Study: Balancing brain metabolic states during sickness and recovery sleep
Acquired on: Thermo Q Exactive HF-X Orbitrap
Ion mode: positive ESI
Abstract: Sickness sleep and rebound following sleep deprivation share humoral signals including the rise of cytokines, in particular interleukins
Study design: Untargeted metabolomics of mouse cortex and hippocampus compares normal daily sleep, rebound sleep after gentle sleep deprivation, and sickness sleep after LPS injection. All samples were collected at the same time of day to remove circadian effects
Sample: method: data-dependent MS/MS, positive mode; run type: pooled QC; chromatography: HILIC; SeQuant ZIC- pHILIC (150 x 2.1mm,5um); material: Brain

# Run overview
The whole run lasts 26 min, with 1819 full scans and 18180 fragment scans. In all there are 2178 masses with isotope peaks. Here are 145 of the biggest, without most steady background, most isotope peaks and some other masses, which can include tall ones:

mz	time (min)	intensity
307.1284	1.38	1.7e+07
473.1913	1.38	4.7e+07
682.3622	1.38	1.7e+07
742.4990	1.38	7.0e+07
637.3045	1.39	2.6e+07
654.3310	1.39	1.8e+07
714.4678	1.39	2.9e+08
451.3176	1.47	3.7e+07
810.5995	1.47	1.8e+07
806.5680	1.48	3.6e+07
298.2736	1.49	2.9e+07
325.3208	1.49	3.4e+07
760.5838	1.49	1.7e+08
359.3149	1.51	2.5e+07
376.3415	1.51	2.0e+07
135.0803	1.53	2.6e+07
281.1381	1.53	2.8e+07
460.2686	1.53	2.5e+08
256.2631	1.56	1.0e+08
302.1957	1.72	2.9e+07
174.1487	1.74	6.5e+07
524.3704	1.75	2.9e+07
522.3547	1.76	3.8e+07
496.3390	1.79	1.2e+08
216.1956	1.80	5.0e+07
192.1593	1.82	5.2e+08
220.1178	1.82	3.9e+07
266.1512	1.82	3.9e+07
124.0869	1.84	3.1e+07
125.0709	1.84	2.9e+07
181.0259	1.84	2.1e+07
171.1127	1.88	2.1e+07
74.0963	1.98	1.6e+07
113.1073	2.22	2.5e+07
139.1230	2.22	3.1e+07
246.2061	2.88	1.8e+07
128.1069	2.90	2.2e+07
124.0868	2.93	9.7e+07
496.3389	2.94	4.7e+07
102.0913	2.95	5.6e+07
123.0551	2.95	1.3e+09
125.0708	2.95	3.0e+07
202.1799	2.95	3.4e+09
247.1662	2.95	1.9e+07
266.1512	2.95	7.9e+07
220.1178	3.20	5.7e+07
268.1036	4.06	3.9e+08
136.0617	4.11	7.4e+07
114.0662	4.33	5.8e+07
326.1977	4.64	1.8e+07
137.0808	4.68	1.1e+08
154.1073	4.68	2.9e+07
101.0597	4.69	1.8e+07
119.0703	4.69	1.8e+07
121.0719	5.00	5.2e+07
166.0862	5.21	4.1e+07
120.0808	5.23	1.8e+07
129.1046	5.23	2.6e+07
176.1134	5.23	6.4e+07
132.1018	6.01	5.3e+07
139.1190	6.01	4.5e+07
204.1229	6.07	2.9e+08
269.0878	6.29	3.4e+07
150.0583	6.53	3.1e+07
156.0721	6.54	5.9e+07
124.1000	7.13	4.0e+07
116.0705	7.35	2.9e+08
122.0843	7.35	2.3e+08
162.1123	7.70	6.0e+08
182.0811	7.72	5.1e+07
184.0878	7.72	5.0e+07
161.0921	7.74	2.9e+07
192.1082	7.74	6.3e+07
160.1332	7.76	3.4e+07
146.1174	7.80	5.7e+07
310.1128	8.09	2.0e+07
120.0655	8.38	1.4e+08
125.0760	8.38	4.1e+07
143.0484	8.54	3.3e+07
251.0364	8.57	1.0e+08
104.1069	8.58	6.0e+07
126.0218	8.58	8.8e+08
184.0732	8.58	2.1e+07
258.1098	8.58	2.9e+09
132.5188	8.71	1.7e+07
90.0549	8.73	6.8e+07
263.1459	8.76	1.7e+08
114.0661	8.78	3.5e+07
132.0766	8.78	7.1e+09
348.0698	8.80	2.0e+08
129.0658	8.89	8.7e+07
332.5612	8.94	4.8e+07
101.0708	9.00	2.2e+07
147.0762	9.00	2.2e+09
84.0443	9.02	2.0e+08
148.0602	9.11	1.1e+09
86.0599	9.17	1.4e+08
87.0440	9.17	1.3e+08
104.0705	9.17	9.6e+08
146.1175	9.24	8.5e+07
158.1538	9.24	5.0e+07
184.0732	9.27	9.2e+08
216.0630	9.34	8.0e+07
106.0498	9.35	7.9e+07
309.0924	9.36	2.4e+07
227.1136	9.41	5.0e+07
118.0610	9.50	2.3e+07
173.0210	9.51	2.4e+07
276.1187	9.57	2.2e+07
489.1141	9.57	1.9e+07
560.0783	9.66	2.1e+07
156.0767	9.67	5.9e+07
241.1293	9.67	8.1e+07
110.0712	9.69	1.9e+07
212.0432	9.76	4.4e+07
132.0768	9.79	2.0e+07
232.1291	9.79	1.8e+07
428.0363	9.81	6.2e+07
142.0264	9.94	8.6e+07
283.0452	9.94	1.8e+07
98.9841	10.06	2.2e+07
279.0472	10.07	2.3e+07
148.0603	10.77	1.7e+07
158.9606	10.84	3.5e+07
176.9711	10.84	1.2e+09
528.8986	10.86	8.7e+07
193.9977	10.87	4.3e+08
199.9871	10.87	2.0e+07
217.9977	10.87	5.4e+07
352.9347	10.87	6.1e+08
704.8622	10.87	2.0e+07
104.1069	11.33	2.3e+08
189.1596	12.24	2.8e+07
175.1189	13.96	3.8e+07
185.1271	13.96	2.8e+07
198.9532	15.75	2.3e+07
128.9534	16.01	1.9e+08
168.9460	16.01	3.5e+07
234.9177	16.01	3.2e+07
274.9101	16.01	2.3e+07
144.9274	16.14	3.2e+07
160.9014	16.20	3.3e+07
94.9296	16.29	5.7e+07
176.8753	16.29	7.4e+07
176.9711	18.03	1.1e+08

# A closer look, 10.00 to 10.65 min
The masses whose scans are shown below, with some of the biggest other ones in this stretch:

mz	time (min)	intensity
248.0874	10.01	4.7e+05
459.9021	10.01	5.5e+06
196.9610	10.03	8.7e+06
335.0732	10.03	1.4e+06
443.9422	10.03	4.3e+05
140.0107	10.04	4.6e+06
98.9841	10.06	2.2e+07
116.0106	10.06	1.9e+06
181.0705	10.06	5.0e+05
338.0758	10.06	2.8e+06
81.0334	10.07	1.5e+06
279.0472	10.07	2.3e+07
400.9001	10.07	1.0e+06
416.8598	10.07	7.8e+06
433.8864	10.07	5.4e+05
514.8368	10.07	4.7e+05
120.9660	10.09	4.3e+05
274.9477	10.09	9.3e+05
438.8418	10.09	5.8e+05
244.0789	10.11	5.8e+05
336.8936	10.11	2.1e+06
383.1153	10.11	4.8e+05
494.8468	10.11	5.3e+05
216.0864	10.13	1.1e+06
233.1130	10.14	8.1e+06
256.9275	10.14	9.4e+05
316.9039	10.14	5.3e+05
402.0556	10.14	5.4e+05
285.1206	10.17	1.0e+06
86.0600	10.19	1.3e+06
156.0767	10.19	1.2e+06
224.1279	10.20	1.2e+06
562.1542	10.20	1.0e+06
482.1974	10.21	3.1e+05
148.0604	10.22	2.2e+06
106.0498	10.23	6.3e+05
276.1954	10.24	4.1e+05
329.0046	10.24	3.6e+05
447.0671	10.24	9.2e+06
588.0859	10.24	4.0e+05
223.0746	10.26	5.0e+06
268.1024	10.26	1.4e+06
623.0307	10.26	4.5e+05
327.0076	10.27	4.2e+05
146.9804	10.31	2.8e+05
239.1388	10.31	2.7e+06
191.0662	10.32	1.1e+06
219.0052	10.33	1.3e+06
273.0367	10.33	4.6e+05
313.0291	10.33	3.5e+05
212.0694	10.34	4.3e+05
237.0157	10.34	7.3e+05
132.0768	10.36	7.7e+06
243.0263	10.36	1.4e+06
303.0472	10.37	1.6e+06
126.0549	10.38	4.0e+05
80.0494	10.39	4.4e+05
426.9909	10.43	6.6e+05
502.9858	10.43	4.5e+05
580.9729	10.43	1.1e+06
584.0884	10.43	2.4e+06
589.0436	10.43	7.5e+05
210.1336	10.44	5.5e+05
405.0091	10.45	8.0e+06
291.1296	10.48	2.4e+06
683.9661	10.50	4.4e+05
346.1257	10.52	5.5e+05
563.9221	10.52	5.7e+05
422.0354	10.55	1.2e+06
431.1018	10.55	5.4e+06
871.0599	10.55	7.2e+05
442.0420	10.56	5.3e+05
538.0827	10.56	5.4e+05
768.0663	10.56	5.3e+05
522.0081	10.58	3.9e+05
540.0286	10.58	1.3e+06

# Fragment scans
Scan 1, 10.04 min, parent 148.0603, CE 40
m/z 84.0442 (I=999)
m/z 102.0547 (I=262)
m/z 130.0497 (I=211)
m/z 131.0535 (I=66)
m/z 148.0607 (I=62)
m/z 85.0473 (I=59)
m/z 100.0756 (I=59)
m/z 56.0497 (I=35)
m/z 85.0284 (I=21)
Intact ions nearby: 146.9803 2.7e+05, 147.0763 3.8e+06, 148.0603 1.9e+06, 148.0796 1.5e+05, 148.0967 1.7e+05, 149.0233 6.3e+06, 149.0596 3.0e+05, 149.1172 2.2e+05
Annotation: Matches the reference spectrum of glutamic acid. Formula C5H9NO4, ion [M+H]+, structure NC(CCC(=O)O)C(=O)O.
Peaks: 56.0497 C3H6N+ (C2H4O4 lost); 84.0442 C4H6NO+ (CH2O2 + H2O lost); 85.0284 C4H5O2+ (CH5NO2 lost); 102.0547 C4H8NO2+ (CH2O2 lost); 130.0497 C5H8NO3+ (H2O lost); 148.0607 precursor

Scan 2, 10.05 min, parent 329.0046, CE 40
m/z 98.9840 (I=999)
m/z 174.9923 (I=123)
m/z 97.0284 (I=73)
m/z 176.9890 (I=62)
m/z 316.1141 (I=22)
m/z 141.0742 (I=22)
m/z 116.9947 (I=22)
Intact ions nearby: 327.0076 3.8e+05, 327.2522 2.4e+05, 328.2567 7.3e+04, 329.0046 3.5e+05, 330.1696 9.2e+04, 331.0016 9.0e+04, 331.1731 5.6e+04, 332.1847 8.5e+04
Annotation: By mass alone: 97.0284 C5H5O2+. Ranked ion formulas (unconfirmed): C6H11N4O8P2+ 0.29.

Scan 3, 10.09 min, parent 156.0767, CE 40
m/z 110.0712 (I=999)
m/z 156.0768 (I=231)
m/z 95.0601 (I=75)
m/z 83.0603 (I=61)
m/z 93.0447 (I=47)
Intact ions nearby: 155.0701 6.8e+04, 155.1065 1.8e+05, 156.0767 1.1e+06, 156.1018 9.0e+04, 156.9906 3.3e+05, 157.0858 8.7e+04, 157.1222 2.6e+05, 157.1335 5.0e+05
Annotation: Likely histidine, NC(Cc1c[nH]cn1)C(=O)O (C6H9N3O2, [M+H]+).
Structure candidates for C6H9N3O2 [M+H]+, most likely first: histidine, NC(Cc1c[nH]cn1)C(=O)O: 0.78; not listed: 0.22
Peaks: 83.0603 C4H7N2+ (piece *Cc1c[nH]cn1); 93.0447 C5H5N2+ (CH5NO2 lost); 95.0601 C5H7N2+ (CH3NO2 lost); 110.0712 C5H8N3+ histidine immonium; 156.0768 precursor

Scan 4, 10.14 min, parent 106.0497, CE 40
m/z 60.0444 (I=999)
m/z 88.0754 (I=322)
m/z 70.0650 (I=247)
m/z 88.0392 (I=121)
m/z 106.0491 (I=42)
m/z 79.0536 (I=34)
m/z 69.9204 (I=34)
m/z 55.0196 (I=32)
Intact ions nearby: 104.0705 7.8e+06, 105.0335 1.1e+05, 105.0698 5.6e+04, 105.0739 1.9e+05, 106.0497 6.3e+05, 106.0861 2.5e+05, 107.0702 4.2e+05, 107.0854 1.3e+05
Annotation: Likely SERINE, NC(CO)C(=O)O (C3H7NO3, [M+H]+). Class: Carboxylic acids and derivatives.
Structure candidates for C3H7NO3 [M+H]+, most likely first: SERINE, NC(CO)C(=O)O: 0.85; not listed: 0.15
Peaks: 60.0444 C2H6NO+ (CH2O2 lost); 88.0392 C3H6NO2+ (H2O lost); 106.0491 precursor

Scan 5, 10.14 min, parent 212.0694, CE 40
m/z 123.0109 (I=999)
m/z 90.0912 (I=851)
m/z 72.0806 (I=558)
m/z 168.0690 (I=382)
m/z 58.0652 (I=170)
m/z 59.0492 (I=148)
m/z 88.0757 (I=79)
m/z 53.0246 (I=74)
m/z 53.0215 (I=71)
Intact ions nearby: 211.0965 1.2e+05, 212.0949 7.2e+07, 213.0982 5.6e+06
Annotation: By mass alone: 90.0912 C4H12NO+, 88.0757 C4H10NO+, 72.0806 C4H10N+, 59.0492 C3H7O+, 58.0652 C3H8N+. Ranked ion formulas (unconfirmed): C5H14N3O4S+ 0.15. The spectrum may be mixed.

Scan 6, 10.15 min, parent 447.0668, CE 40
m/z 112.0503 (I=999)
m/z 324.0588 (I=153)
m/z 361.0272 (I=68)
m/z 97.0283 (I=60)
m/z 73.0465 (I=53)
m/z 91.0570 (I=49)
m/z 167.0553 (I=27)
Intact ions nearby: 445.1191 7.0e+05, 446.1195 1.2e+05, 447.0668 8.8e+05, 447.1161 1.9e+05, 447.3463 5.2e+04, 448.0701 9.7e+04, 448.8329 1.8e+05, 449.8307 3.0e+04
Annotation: Likely Cdp-ethanolamine, NCCOP(=O)(O)OP(=O)(O)OCC1OC(n2ccc(N)nc2=O)C(O)C1O or a close isomer (C11H20N4O11P2, [M+H]+).
Structure candidates for C11H20N4O11P2 [M+H]+, most likely first: Cdp-ethanolamine, NCCOP(=O)(O)OP(=O)(O)OCC1OC(n2ccc(N)nc2=O)C(O)C1O: 0.24; not listed: 0.76
Peaks: 97.0283 C5H5O2+; 112.0503 C4H6N3O+; 324.0588 C9H15N3O8P+ (C2H6NO3P lost)

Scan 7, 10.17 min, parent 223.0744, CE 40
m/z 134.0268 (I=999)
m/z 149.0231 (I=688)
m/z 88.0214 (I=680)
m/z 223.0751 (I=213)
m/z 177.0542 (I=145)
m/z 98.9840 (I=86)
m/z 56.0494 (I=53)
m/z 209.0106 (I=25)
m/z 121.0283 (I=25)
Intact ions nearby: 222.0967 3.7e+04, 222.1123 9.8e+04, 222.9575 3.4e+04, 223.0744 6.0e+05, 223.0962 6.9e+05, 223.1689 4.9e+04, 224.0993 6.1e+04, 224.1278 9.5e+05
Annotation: Likely Cystathionine, NC(CCSCC(N)C(=O)O)C(=O)O (C7H14N2O4S, [M+H]+). Class: Carboxylic acids and derivatives. The spectrum may be mixed.
Structure candidates for C7H14N2O4S [M+H]+, most likely first: Cystathionine, NC(CCSCC(N)C(=O)O)C(=O)O: 0.90; not listed: 0.10
Peaks: 56.0494 C3H6N+ (C4H9NO4S lost); 88.0214 C3H6NS+ (C4H9NO4 lost); 134.0268 C4H8NO2S+ (C3H7NO2 lost); 223.0751 precursor

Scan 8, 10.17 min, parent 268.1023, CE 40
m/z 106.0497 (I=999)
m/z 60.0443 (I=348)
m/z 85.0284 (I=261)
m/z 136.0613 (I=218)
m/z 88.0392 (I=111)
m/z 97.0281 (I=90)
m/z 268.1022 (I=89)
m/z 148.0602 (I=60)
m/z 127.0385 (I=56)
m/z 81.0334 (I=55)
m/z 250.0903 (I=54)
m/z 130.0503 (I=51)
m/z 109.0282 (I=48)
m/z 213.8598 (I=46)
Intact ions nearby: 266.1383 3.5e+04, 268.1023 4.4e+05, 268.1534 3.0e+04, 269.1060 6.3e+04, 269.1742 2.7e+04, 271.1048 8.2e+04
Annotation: Composition C9H18NO8+; not identified further.
Peaks: 60.0443 C2H6NO+; 81.0334 C5H5O+; 85.0284 C4H5O2+ (C5H13NO6 lost); 88.0392 C3H6NO2+ (C6H12O6 lost); 97.0281 C5H5O2+; 106.0497 C3H8NO3+ (C6H10O5 lost); 109.0282 C6H5O2+; 127.0385 C6H7O3+; 130.0503 C5H8NO3+ (C4H10O5 lost); 148.0602 C5H10NO4+ (C4H8O4 lost); 268.1022 precursor

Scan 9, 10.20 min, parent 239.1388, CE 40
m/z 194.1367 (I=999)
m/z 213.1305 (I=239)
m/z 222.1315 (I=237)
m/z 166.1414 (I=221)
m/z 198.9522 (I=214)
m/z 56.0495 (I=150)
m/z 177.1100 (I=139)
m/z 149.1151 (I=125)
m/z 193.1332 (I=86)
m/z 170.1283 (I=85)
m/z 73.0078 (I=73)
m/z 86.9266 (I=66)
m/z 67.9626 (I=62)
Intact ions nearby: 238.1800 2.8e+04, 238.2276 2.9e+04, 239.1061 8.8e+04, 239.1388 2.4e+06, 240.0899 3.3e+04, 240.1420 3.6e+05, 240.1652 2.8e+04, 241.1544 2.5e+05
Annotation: By mass alone: 170.1283 C8H16N3O+, 56.0495 C3H6N+.

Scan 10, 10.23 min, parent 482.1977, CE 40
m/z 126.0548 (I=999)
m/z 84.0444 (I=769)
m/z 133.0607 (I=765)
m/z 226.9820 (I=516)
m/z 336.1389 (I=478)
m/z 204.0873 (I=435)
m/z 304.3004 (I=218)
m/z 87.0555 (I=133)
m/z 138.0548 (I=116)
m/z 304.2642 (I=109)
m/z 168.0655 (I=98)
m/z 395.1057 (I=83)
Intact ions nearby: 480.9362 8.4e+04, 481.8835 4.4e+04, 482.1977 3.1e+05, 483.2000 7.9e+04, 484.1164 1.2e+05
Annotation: Ion C18H32N3O12+, likely [M+H]+ of C18H31N3O12; structure open.
Structure candidates for C18H31N3O12 [M+H]+, most likely first: CC(=O)NC1C(NC(=O)CC(N)C(=O)O)OC(COC2OC(C)C(O)C(O)C2O)C(O)C1O: 0.33; CC(=O)NC1C(O)C(O)C(CO)OC1N(C(CC(N)=O)C(=O)O)C1OC(C)C(O)C(O)C1O: 0.03; not listed: 0.64
Peaks: 84.0444 C4H6NO+; 87.0555 C3H7N2O+; 126.0548 C6H8NO2+; 133.0607 C4H9N2O3+; 138.0548 C7H8NO2+; 168.0655 C8H10NO3+; 204.0873 C8H14NO5+; 336.1389 C12H22N3O8+ (C6H10O4 lost)

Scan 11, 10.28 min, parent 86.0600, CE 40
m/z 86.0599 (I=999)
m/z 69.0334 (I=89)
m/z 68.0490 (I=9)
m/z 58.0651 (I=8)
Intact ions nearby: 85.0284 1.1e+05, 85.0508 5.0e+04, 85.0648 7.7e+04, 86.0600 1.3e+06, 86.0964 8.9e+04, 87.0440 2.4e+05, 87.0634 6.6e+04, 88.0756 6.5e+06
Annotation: Tentatively 2-Pyrrolidinone, OC1=NCCC1 or a related isomer (C4H7NO, [M+H]+).
Structure candidates, most likely first: 2-Pyrrolidinone, OC1=NCCC1 as [M+H]+: 0.33; gamma-Aminobutyric acid, NCCCC(=O)O as [M+H-H2O]+: 0.05; not listed: 0.62
Peaks: 58.0651 C3H8N+ (CO lost); 68.0490 C4H6N+ (H2O lost); 69.0334 C4H5O+ (NH3 lost); 86.0599 precursor

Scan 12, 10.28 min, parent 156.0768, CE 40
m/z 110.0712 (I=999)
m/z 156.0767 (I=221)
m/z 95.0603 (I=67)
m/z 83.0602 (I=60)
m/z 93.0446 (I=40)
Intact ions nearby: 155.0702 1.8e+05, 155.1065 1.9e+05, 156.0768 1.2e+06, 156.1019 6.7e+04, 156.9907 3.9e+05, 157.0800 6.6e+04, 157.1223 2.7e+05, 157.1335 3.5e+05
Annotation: C6H9N3O2, seen as [M+H]+. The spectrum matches histidine, C(N)(Cc1cnc[nH]1)C(=O)O (MSI level 2).
Peaks: 83.0602 C4H7N2+ (piece *Cc1cnc[nH]1); 93.0446 C5H5N2+ (CH5NO2 lost); 95.0603 C5H7N2+ (CH3NO2 lost); 110.0712 C5H8N3+ histidine immonium; 156.0767 precursor

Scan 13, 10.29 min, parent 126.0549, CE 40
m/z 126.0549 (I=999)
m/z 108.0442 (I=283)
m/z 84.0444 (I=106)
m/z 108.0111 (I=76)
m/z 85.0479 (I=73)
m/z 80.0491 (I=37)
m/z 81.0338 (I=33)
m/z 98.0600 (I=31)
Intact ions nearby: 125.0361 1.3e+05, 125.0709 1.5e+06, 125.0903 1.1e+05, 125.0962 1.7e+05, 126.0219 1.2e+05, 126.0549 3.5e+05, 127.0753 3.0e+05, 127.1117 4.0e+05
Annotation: Ion C6H8NO2+, likely [M+H]+ of C6H7NO2; structure open.
Peaks: 80.0491 C5H6N+ (CH2O2 lost); 81.0338 C5H5O+ (CH3NO lost); 84.0444 C4H6NO+ (C2H2O lost); 98.0600 C5H8NO+ (CO lost); 108.0442 C6H6NO+ (H2O lost); 126.0549 precursor

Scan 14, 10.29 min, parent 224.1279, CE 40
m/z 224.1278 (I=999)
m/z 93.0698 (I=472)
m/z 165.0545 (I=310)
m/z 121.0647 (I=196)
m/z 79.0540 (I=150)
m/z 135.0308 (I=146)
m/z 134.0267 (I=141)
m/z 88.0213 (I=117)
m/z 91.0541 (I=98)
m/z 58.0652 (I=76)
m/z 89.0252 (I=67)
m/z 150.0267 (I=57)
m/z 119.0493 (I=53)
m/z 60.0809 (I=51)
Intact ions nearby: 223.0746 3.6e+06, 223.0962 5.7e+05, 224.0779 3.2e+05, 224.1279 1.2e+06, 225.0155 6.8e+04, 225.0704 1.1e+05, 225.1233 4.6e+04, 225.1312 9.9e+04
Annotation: Composition C12H18NO3+; not identified further.
Structure candidates for C12H18NO3 [M]+, most likely first: tyrosine betaine, C[N+](C)(C)C(Cc1ccc(O)cc1)C(=O)O: 0.10; C[N+](C)(C)CC(OC(=O)O)c1ccccc1 (in silico): 0.05; not listed: 0.85
Peaks: 58.0652 C3H8N+ (C9H10O3 lost); 60.0809 C3H10N+ (C9H8O3 lost); 79.0540 C6H7+ (C6H11NO3 lost); 91.0541 C7H7+ (C5H11NO3 lost); 93.0698 C7H9+ (C5H9NO3 lost); 119.0493 C8H7O+ (C4H11NO2 lost); 121.0647 C8H9O+ (C4H9NO2 lost); 135.0308 C7H5NO2+•; 165.0545 C9H9O3+ (C3H9N lost); 224.1278 precursor

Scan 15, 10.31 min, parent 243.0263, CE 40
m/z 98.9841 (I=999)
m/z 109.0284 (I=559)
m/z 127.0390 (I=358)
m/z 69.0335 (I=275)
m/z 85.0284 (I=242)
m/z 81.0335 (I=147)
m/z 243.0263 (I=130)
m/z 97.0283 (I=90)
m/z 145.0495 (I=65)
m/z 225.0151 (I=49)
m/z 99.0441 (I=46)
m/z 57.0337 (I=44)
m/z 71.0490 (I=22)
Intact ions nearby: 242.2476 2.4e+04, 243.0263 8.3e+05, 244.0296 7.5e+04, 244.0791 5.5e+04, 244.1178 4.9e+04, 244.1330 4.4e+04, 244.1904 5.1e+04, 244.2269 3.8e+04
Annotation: Composition C6H12O8P+; not identified further. Class: Organooxygen compounds.
Peaks: 57.0337 C3H5O+ (C3H7O7P lost); 69.0335 C4H5O+ (C2H7O7P lost); 81.0335 C5H5O+; 85.0284 C4H5O2+ (C2H7O6P lost); 97.0283 C5H5O2+; 98.9841 H4O4P+ (C6H8O4 lost); 99.0441 C5H7O2+ (CH5O6P lost); 109.0284 C6H5O2+; 127.0390 C6H7O3+; 145.0495 C6H9O4+ (H3PO4 lost); 225.0151 C6H10O7P+ (H2O lost); 243.0263 precursor

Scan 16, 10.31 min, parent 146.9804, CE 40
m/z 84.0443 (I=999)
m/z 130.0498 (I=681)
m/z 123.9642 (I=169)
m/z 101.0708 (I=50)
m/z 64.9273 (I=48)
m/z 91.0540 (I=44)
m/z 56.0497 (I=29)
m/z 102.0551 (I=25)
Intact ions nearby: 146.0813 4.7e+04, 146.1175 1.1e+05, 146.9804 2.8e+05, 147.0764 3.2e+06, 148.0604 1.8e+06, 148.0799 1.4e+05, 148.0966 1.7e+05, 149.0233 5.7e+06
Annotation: Unknown. The spectrum may be mixed.

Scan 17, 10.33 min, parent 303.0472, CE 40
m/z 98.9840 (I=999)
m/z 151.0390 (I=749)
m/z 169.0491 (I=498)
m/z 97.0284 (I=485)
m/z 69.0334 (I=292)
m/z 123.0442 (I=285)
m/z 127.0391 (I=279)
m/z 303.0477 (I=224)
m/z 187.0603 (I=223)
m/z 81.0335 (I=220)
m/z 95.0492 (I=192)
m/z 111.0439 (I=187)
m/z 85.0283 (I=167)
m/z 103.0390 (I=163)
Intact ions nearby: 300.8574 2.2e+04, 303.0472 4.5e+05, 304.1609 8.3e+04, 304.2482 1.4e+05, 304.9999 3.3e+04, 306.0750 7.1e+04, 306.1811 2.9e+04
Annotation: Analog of Glucose 6-phosphate (O=C(C(O)CO)C(O)C(O)COP(=O)(O)O); mass difference +42.0106, +C2H2O. (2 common, 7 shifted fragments) Formula C8H15O10P, [M+H]+. The link is tentative.
Peaks: 69.0334 C4H5O+; 81.0335 C5H5O+; 85.0283 C4H5O2+; 95.0492 C6H7O+; 98.9840 H4O4P+; 111.0439 C6H7O2+; 123.0442 C7H7O2+; 127.0391 C6H7O3+; 151.0390 C8H7O3+; 303.0477 precursor

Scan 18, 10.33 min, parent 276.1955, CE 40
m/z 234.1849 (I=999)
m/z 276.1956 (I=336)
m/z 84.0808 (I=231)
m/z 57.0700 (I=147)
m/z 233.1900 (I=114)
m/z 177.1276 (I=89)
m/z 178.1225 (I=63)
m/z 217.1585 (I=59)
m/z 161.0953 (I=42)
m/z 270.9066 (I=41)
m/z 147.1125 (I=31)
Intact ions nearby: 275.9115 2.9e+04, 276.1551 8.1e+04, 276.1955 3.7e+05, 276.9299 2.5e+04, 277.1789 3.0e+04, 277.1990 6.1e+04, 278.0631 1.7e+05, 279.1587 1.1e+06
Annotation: Composition C17H26NO2+; not identified further.
Peaks: 57.0700 C4H9+; 84.0808 C5H10N+ (C12H16O2 lost); 161.0953 C11H13O+ (C6H13NO lost); 177.1276 C12H17O+ (C5H9NO lost); 178.1225 C11H16NO+ (C6H10O lost); 217.1585 C15H21O+ (C2H5NO lost); 233.1900 C16H25O+ (HNCO lost); 234.1849 C15H24NO+ (C2H2O lost); 276.1956 precursor

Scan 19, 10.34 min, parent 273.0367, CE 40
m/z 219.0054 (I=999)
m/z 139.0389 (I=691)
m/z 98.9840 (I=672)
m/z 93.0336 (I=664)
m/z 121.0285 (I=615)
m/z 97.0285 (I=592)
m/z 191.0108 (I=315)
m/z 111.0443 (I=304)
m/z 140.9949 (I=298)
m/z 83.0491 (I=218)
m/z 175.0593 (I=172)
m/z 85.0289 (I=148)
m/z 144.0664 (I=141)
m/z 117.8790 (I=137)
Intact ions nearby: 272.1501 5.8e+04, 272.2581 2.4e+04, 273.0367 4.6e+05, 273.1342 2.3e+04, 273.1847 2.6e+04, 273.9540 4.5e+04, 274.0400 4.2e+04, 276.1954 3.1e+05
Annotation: Ion C7H14O9P+, likely [M+H]+ of C7H13O9P; structure open.
Structure candidates, most likely first: C=C(C(=O)O)C(O)C(O)C(O)COP(=O)(O)O as [M+H]+ (in silico): 0.07; Sedoheptulose 7-phosphate, O=C(CO)C(O)C(O)C(O)C(O)COP(=O)(O)O as [M+H-H2O]+: 0.03; not listed: 0.90
Peaks: 83.0491 C5H7O+ (C2H7O8P lost); 85.0289 C4H5O2+ (C3H9O7P lost); 93.0336 C6H5O+; 97.0285 C5H5O2+; 98.9840 H4O4P+ (C7H10O5 lost); 111.0443 C6H7O2+; 121.0285 C7H5O2+; 139.0389 C7H7O3+; 140.9949 C2H6O5P+ (C5H8O4 lost); 175.0593 C7H11O5+ (H3PO4 lost); 191.0108 C6H8O5P+; 219.0054 C7H8O6P+ (3 H2O lost)

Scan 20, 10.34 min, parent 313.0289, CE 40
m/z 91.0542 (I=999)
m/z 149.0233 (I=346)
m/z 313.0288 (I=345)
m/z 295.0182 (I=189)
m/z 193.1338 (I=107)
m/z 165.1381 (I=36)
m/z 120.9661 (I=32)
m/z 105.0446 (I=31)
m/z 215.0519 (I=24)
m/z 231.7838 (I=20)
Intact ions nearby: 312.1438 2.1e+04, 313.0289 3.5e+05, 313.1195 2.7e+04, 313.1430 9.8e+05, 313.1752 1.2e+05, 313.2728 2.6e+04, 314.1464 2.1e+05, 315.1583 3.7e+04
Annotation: By mass alone: 91.0542 C7H7+. Possible markers: 91.0542 (benzyl or tropylium). The spectrum may be mixed.

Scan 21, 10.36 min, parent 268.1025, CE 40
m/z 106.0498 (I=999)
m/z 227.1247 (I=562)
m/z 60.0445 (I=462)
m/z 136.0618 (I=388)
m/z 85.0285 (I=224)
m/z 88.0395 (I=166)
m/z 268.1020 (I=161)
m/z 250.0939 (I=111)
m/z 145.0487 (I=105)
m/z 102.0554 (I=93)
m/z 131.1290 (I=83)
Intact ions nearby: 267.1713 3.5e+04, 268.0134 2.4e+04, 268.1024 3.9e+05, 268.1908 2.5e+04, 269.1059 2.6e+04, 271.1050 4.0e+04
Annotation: Ion C9H18NO8+, likely [M+H]+ of C9H17NO8; structure open.
Structure candidates for C9H17NO8 [M+H]+, most likely first: O-(alpha-mannosyl)-serine, NC(COC1OC(CO)C(O)C(O)C1O)C(=O)O: 0.14; O=C(O)C(CO)NC1OC(CO)C(O)C(O)C1O: 0.14; not listed: 0.72
Peaks: 60.0445 C2H6NO+; 85.0285 C4H5O2+ (C5H13NO6 lost); 88.0395 C3H6NO2+ (C6H12O6 lost); 102.0554 C4H8NO2+ (C5H10O6 lost); 106.0498 C3H8NO3+ (C6H10O5 lost); 145.0487 C6H9O4+ (C3H9NO4 lost); 268.1020 precursor

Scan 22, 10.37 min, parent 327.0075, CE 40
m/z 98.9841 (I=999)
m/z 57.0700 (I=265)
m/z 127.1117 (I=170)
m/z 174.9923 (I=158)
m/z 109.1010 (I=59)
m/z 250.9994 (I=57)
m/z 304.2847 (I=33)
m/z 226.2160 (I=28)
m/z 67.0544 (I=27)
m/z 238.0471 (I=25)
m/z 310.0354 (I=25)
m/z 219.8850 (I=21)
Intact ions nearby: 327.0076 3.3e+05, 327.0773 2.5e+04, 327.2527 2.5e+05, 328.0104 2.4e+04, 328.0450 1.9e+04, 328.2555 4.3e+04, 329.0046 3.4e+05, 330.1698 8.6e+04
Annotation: Composition C9H19Cl3O4P+; not identified further.
Structure candidates for C9H18Cl3O4P [M+H]+, most likely first: Tris(1-chloro-2-propyl)phosphate, CC(CCl)OP(=O)(OC(C)CCl)OC(C)CCl: 0.28; bis(1-chloropropan-2-yl) 2-chloropropyl phosphate, CC(Cl)COP(=O)(OC(C)CCl)OC(C)CCl: 0.05; Tris(2-chloropropyl) phosphate, CC(Cl)COP(=O)(OCC(C)Cl)OCC(C)Cl: 0.04; not listed: 0.63
Peaks: 57.0700 C4H9+; 109.1010 C8H13+; 127.1117 C8H15O+

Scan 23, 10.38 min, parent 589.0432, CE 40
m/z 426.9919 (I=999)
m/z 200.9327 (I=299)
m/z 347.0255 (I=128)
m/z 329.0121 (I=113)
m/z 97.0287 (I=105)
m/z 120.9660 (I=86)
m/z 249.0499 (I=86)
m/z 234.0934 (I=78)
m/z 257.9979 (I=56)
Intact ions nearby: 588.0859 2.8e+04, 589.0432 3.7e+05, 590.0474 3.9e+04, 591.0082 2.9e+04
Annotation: [M+Na]+ of Uridine diphosphate glucose (C15H24N2O17P2); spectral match. O=c1ccn(C2OC(COP(=O)(O)OP(=O)(O)OC3OC(CO)C(O)C(O)C3O)C(O)C2O)c(=O)[nH]1 Regioisomers cannot be ruled out by MS2.
Peaks: 97.0287 C5H5O2+; 426.9919 C9H14N2NaO12P2+ (C6H10O5 lost)

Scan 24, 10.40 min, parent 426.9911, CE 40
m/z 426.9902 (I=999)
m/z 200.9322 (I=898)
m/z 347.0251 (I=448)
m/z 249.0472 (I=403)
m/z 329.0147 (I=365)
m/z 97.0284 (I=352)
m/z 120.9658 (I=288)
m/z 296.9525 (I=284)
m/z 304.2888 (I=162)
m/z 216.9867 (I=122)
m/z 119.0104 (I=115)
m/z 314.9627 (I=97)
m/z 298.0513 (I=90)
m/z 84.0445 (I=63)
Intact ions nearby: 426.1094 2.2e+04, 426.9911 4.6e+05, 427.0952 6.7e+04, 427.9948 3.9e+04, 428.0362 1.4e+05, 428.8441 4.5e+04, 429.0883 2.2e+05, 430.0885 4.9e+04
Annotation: Elutes with scan 23, which has this ion among its fragments, so it may be a piece broken off in the ion source. From this scan alone: Tentative: Uridine 5'-diphosphate (C9H14N2O12P2, [M+Na]+), O=c1ccn(C2OC(COP(=O)(O)OP(=O)(O)O)C(O)C2O)c(=O)[nH]1, or a close isomer.
Peaks: 97.0284 C5H5O2+; 119.0104 C5H4NaO2+; 216.9867 C5H7NaO6P+; 329.0147 C9H11N2NaO8P+ (H3PO4 lost); 347.0251 C9H13N2NaO9P+ (HPO3 lost); 426.9902 precursor

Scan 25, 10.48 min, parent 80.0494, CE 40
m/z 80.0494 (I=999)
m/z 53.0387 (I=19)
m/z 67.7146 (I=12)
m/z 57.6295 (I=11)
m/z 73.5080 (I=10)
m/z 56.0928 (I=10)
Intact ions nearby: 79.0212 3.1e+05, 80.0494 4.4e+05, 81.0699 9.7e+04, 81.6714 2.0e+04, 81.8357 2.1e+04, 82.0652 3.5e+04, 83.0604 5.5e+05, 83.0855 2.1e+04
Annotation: Composition C5H6N+; not identified further. A better scan would help confirm this.

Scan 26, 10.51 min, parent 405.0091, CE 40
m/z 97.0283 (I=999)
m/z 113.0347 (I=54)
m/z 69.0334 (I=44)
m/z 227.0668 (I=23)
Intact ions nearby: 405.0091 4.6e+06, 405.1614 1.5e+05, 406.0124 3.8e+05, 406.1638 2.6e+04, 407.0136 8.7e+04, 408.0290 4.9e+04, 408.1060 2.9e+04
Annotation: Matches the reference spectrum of Uridine 5'-diphosphate. Formula C9H14N2O12P2, ion [M+H]+, structure O=c1ccn(C2OC(COP(=O)(O)OP(=O)(O)O)C(O)C2O)c(=O)[nH]1.
Peaks: 69.0334 C4H5O+; 97.0283 C5H5O2+; 113.0347 C4H5N2O2+ (piece *n1ccc(=O)[nH]c1=O)

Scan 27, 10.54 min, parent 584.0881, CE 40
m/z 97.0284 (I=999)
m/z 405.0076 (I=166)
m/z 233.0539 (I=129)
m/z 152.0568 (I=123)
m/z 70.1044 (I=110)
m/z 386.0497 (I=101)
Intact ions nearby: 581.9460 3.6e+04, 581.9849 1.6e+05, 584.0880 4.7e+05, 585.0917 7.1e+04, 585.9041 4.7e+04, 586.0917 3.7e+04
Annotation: Appears at about the same time as scan 23, and the two masses fit one molecule, C15H24N2O17P2, as [M+Na]+ there and [M+NH4]+ here. Tentatively Uridine diphosphate glucose, O=c1nc(O)ccn1C1OC(COP(=O)(O)OP(=O)(O)OC2OC(CO)C(O)C(O)C2O)C(O)C1O or a related isomer (C15H24N2O17P2, [M+NH4]+). Class: Pyrimidine nucleotides.
Peaks: 97.0284 C5H5O2+; 233.0539 C4H14N2O7P+; 386.0497 C10H18N3O9P2+ (C5H10O8 lost)

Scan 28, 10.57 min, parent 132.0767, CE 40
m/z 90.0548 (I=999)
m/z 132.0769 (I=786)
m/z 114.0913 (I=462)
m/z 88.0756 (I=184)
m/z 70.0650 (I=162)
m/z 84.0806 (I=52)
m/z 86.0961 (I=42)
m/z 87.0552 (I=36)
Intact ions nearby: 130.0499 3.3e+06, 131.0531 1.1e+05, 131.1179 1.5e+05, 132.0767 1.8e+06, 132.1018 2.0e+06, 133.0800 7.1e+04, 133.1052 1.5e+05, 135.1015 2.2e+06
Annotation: Likely Creatine, CN(CC(=O)O)C(=N)N (C4H9N3O2, [M+H]+). Class: Carboxylic acids and derivatives. A better scan would help confirm this. The spectrum may be mixed.
Structure candidates for C4H9N3O2 [M+H]+, most likely first: Creatine, CN(CC(=O)O)C(=N)N: 0.79; not listed: 0.21
Peaks: 90.0548 C3H8NO2+ (CH2N2 lost); 132.0769 precursor

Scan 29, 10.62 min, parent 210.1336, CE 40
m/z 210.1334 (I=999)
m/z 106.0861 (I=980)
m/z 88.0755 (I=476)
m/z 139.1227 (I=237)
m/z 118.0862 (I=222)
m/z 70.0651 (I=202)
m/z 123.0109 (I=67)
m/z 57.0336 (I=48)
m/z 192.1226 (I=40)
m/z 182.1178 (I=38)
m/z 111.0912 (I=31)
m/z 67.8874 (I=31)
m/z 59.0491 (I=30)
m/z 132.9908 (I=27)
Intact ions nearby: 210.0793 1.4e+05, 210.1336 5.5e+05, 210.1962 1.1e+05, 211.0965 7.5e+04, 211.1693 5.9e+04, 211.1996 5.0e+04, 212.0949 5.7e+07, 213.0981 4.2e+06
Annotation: Likely bis-tris, OCCN(CCO)C(CO)(CO)CO or a close isomer (C8H19NO5, [M+H]+). Class: Organonitrogen compounds.
Structure candidates for C8H19NO5 [M+H]+, most likely first: bis-tris, OCCN(CCO)C(CO)(CO)CO: 0.43; not listed: 0.57
Peaks: 57.0336 C3H5O+; 70.0651 C4H8N+; 88.0755 C4H10NO+ (C4H10O4 lost); 106.0861 C4H12NO2+ (C4H8O3 lost); 118.0862 C5H12NO2+ (C3H8O3 lost); 192.1226 C8H18NO4+ (H2O lost); 210.1334 precursor

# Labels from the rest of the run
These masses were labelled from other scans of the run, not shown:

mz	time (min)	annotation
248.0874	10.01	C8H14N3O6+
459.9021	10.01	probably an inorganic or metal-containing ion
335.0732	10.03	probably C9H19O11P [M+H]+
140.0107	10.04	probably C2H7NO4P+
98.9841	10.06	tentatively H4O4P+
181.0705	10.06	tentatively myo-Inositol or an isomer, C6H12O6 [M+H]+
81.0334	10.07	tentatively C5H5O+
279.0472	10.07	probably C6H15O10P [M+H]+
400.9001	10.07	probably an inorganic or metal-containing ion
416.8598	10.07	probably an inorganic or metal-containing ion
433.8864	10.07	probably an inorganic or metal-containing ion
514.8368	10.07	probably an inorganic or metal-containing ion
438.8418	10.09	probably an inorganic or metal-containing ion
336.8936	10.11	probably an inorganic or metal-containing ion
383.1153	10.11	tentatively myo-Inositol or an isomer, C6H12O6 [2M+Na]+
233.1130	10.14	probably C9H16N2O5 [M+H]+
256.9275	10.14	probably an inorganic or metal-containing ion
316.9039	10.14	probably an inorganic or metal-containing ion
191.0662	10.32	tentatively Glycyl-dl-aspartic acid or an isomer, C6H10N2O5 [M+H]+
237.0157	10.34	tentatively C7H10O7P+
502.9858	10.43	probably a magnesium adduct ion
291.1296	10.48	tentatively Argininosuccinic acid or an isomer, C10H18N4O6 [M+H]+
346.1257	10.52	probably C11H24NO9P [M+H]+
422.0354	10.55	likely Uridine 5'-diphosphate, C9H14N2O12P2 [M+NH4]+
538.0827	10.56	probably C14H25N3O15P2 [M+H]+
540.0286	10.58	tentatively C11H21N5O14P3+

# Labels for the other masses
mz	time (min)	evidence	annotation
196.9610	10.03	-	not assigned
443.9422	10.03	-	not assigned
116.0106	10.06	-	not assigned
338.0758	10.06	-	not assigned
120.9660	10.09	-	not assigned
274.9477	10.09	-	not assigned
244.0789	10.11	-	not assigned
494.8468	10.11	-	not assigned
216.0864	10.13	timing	probably [M+H-NH3]+ of the molecule that gives 233.1130 (C9H16N2O5)
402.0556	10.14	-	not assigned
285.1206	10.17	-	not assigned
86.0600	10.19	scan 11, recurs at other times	tentatively 2-Pyrrolidinone or an isomer, C4H7NO [M+H]+ (perhaps background, or a peak's tail)
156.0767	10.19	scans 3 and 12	likely histidine, C6H9N3O2 [M+H]+
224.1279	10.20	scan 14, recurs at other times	C12H18NO3+ (perhaps background, or a peak's tail)
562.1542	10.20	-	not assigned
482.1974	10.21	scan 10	probably C18H31N3O12 [M+H]+
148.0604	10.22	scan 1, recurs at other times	putatively glutamic acid, C5H9NO4 [M+H]+ (perhaps background, or a peak's tail)
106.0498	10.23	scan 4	likely SERINE, C3H7NO3 [M+H]+
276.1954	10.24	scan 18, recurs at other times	C17H26NO2+ (perhaps background, or a peak's tail)
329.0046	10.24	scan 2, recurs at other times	not assigned (perhaps background, or a peak's tail)
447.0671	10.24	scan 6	likely Cdp-ethanolamine or an isomer, C11H20N4O11P2 [M+H]+
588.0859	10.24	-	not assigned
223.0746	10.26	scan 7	likely Cystathionine, C7H14N2O4S [M+H]+ (the spectrum may be mixed)
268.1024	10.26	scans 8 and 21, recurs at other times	probably C9H17NO8 [M+H]+ (perhaps background, or a peak's tail)
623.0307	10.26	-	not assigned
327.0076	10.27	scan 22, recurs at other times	C9H19Cl3O4P+ (perhaps background, or a peak's tail)
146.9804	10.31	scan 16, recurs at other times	not assigned (perhaps background, or a peak's tail)
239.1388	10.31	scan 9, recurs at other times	not assigned (perhaps background, or a peak's tail)
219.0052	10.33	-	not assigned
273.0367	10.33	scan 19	probably C7H13O9P [M+H]+
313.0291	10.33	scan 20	not assigned
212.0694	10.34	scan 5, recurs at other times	not assigned (perhaps background, or a peak's tail)
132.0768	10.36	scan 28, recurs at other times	likely Creatine, C4H9N3O2 [M+H]+ (the spectrum may be mixed) (perhaps background, or a peak's tail)
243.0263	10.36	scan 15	C6H12O8P+
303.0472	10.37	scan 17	probably C8H15O10P [M+H]+
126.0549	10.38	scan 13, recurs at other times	probably C6H7NO2 [M+H]+ (perhaps background, or a peak's tail)
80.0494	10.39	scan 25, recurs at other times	probably C5H6N+ (perhaps background, or a peak's tail)
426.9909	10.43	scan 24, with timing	probably [M+Na]+ of the molecule that gives 405.0091 (putatively Uridine 5'-diphosphate)
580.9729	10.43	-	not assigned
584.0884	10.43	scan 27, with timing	probably [M+NH4]+ of the molecule that gives 589.0436 (putatively Uridine diphosphate glucose or an isomer)
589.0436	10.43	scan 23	putatively Uridine diphosphate glucose or an isomer, C15H24N2O17P2 [M+Na]+
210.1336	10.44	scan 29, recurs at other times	likely bis-tris or an isomer, C8H19NO5 [M+H]+, usually a lab contaminant (perhaps background, or a peak's tail)
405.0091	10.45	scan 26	putatively Uridine 5'-diphosphate, C9H14N2O12P2 [M+H]+
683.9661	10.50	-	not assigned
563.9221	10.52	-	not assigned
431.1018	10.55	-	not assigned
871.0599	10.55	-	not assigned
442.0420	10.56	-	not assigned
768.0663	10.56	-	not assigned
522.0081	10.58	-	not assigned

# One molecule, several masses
- At 10.14 min, 2 masses probably come from one molecule, C9H16N2O5: 233.1130 [M+H]+ and 216.0864 [M+H-NH3]+.
- At 10.43 min, 2 masses probably come from one molecule, putatively Uridine diphosphate glucose or an isomer (C15H24N2O17P2): 589.0436 [M+Na]+ and 584.0884 [M+NH4]+.
- At 10.45 min, 2 masses probably come from one molecule, putatively Uridine 5'-diphosphate (C9H14N2O12P2): 405.0091 [M+H]+ and 426.9909 [M+Na]+.